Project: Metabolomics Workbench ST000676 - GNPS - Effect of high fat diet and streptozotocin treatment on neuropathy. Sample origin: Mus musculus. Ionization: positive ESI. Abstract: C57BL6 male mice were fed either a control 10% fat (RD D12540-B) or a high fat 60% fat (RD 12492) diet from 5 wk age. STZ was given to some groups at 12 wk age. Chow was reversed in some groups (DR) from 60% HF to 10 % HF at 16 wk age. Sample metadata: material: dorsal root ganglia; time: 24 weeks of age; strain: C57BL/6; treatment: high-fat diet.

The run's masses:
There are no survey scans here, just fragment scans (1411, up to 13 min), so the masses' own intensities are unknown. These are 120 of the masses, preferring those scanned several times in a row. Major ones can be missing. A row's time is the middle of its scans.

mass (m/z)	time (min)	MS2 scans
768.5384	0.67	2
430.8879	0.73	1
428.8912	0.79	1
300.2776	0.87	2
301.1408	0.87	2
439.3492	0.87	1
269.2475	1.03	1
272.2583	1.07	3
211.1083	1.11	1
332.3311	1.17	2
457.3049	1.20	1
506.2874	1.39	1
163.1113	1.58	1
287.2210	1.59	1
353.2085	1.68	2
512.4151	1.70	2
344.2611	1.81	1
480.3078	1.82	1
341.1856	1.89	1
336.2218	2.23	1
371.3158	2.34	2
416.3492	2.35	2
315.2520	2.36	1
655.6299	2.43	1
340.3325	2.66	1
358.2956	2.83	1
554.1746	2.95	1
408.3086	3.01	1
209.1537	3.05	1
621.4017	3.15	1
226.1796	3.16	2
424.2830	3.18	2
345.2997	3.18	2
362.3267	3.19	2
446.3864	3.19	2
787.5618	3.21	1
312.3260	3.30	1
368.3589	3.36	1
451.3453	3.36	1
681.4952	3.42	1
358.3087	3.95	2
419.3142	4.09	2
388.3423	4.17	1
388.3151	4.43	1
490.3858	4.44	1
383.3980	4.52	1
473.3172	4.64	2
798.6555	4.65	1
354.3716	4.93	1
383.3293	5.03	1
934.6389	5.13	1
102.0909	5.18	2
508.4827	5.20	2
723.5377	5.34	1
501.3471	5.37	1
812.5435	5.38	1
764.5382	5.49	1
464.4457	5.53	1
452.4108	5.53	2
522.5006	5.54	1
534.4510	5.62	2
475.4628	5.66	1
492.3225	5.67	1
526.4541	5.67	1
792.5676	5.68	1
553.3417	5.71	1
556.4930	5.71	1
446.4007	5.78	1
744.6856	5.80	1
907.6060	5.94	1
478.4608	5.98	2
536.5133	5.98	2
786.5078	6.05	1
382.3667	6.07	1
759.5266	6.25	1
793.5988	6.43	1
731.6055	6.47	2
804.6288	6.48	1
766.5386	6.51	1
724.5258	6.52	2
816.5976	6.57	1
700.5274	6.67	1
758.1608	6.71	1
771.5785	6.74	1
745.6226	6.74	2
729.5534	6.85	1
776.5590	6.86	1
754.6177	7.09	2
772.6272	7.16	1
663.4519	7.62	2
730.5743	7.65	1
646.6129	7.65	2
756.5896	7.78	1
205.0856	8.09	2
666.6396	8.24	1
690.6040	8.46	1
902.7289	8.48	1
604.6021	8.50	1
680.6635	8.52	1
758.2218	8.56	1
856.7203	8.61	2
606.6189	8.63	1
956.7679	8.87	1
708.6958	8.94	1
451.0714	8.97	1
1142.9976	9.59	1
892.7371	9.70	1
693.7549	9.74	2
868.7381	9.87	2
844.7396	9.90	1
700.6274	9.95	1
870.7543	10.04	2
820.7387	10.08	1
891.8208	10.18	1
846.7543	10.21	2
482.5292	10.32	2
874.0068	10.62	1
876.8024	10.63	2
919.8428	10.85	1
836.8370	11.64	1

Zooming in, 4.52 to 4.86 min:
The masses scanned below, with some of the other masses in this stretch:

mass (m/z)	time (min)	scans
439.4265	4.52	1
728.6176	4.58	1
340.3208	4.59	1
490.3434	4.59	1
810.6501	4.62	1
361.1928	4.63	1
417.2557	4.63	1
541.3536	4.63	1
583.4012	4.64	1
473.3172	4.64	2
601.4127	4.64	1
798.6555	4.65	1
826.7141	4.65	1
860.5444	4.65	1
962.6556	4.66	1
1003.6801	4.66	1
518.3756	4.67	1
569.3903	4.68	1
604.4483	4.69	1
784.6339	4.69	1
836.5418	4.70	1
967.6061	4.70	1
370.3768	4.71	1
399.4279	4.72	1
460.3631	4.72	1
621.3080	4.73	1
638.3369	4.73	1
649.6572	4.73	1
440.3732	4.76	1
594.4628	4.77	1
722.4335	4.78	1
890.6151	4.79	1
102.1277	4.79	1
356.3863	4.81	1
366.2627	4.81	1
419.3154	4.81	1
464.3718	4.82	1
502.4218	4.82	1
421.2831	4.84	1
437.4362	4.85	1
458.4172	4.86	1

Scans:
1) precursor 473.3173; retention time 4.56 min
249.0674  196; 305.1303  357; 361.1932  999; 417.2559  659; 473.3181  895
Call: Mass differences fit C4H8 to 417.2559. Peaks explained: 417.2559 C25H38O3P+, 361.1932 C21H30O3P+, 305.1303 C17H22O3P+, 249.0674 C13H14O3P+. Best ion formula, uncertain: C29H46O3P+. Class: Benzene and substituted derivatives.

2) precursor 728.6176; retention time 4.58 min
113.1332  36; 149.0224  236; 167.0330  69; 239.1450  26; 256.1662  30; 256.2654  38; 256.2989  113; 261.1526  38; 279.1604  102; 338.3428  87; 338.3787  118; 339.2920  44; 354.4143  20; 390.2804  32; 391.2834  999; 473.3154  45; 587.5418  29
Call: Formula candidates: C46H82NO5+, score 0.49. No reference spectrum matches.

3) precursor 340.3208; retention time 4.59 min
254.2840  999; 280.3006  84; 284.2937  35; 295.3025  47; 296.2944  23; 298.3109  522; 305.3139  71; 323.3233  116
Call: Mass differences fit C2H2O to 298.3109. Formula candidates: C21H42NO2+, score 0.83. The first would be C21H41NO2 as [M+H]+. If C21H42NO2+: assigned ions: 298.3109 C19H40NO+, 254.2840 C17H36N+. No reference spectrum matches.

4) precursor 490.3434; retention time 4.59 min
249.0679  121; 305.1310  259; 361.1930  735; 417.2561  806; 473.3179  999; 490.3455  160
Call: Mass differences fit NH3 to 473.3179. Fragments: 473.3179 C29H46O3P+, 417.2561 C25H38O3P+, 361.1930 C21H30O3P+. Best ion formula, uncertain: C29H49NO3P+. Class: Benzene and substituted derivatives.

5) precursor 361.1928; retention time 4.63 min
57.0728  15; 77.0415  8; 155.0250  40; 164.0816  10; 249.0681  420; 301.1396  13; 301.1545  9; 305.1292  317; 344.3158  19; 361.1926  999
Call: Likely formula C21H29O3P ([M+H]+, ion C21H30O3P+). Class: Benzene and substituted derivatives.

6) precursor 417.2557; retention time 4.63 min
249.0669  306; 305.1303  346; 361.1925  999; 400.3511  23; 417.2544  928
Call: Mass differences fit C4H8 to 361.1925. Assigned product ions: 361.1925 C21H30O3P+, 305.1303 C17H22O3P+. Likely formula C25H37O3P ([M+H]+, ion C25H38O3P+). Class: Benzene and substituted derivatives.
Candidates for C25H37O3P [M+H]+, with the chance of each:
CC(C)(C)c1ccc(OP(C)(=O)Oc2ccc(C(C)(C)C)cc2C(C)(C)C)cc1 (in silico), p=0.08
Cc1ccc(OP(O)Oc2ccc(C(C)(C)C)cc2C(C)(C)C)c(C(C)(C)C)c1, p=0.05
Cc1cc(C(C)(C)C)ccc1OP(O)Oc1ccc(C(C)(C)C)cc1C(C)(C)C, p=0.04
not listed, p=0.83

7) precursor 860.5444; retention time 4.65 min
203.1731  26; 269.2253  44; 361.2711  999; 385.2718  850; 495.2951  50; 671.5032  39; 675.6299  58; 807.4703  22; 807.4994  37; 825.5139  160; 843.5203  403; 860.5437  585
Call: Fragments: 843.5203 C48H76O10P+, 361.2711 C23H37O3+, 269.2253 C20H29+. Best ion formula, uncertain: C48H79NO10P+.

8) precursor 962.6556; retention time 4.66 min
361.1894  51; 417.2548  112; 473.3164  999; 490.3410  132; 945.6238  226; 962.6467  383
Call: Best ion formula, uncertain: C58H94NO6P2+. Class: Benzene and substituted derivatives. Another ion of the same compound would help confirm this.

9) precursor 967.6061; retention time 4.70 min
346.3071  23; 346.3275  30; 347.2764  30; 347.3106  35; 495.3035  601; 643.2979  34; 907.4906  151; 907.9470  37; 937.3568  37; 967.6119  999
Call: Best ion formula, uncertain: C58H90NaO6P2+. Class: Benzene and substituted derivatives. Another ion of the same compound would help confirm this.

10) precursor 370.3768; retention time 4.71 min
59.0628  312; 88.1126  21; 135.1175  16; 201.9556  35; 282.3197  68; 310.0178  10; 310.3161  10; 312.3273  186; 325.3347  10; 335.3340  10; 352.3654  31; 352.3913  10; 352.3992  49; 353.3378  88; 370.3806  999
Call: By mass alone: 135.1175 C10H15+, 88.1126 C5H14N+. Formula: undetermined. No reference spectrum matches.

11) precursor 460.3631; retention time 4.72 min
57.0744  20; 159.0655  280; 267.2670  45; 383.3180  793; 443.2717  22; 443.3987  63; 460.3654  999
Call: Assigned product ions: 267.2670 C18H35O+, 159.0655 C7H11O4+. The ion is C25H50NO6+.

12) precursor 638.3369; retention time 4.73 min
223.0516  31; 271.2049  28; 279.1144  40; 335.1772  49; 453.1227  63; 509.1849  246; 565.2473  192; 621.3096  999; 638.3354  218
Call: Mass differences fit NH3 to 621.3096. Assigned product ions: 621.3096 C33H51O7P2+, 565.2473 C29H43O7P2+, 509.1849 C25H35O7P2+, 453.1227 C21H27O7P2+. Best ion formula, uncertain: C33H54NO7P2+.
Candidates for C33H50O7P2 [M+NH4]+, with the chance of each:
CC(C)(C)c1ccc(OP2OCC3(CO2)COP(=O)(Oc2ccc(C(C)(C)C)cc2C(C)(C)C)OC3)c(C(C)(C)C)c1, p=0.39
not listed, p=0.61

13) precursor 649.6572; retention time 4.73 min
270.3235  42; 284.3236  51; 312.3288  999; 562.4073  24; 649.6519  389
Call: Best ion formula, uncertain: C42H85N2O2+. This scan alone may not settle the call.

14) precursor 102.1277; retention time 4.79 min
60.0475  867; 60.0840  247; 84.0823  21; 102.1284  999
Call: Best ion formula, uncertain: C6H16N+.

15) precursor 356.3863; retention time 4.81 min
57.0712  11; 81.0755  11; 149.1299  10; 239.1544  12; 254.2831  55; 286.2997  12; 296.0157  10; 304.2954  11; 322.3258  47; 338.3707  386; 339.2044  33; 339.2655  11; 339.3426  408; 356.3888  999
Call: Best ion formula, uncertain: C23H50NO+. This scan alone may not settle the call.

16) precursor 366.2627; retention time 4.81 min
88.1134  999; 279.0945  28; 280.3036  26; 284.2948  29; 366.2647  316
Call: Best ion formula, uncertain: C21H36NO4+. This scan alone may not settle the call.

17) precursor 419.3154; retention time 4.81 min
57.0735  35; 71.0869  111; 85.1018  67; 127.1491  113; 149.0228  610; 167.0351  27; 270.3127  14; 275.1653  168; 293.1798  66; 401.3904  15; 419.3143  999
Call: Assigned product ions: 275.1653 C17H23O3+, 149.0228 C8H5O3+, 127.1491 C9H19+, 85.1018 C6H13+. [M+H]+ of C26H42O4; probably Diisononyl phthalate, CC(C)CCCCCCOC(=O)c1ccccc1C(=O)OCCCCCCC(C)C or a near isomer. Class: Benzene and substituted derivatives.

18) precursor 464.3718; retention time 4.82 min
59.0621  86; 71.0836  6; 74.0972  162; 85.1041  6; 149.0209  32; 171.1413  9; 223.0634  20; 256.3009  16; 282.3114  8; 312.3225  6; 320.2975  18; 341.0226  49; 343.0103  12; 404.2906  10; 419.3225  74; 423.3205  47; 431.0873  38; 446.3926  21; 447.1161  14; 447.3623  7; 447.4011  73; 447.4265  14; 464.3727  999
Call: Best ion formula, uncertain: C28H50NO4+. This scan alone may not settle the call.

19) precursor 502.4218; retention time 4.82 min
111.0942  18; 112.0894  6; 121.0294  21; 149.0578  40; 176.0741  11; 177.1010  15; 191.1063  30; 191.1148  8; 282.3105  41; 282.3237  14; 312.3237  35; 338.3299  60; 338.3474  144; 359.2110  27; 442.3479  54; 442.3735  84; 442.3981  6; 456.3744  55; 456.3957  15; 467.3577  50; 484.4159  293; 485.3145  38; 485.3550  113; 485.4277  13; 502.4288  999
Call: Best ion formula, uncertain: C32H56NO3+. This scan alone may not settle the call.

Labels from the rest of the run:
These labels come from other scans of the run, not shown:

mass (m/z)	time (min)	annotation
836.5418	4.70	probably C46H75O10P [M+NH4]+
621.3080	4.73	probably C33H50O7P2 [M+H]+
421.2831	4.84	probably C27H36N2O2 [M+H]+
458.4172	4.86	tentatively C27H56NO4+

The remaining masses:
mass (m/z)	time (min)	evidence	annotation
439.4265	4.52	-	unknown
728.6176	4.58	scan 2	unknown
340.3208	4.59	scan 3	unknown
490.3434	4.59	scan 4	tentatively C29H49NO3P+
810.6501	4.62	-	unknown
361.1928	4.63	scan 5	probably C21H29O3P [M+H]+
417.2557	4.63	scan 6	probably C25H37O3P [M+H]+
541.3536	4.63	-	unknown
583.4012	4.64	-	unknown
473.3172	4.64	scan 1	tentatively C29H46O3P+
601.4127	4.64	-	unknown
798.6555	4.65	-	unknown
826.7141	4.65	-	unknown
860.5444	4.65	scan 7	tentatively C48H79NO10P+
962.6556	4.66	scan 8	tentatively C58H94NO6P2+
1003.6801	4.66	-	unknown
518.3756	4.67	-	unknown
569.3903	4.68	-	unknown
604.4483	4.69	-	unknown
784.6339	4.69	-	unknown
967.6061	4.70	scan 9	tentatively C58H90NaO6P2+
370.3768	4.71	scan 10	unknown
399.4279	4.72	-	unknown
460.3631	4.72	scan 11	probably C25H50NO6+
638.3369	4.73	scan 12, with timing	probably [M+NH4]+ of the molecule that gives 621.3080 (C33H50O7P2)
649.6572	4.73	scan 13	tentatively C42H85N2O2+
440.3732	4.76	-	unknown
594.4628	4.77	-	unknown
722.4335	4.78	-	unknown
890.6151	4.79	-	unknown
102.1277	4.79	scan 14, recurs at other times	tentatively C6H16N+ (perhaps background, or a peak's tail)
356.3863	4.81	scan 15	tentatively C23H50NO+
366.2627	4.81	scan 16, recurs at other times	tentatively C21H36NO4+ (perhaps background, or a peak's tail)
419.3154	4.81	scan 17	likely Diisononyl phthalate or an isomer, C26H42O4 [M+H]+, usually a lab contaminant
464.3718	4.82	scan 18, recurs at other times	tentatively C28H50NO4+ (perhaps background, or a peak's tail)
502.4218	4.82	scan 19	tentatively C32H56NO3+
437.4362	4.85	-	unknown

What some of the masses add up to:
- At 4.73 min, 2 masses probably come from one molecule, C33H50O7P2: 621.3080 [M+H]+ and 638.3369 [M+NH4]+.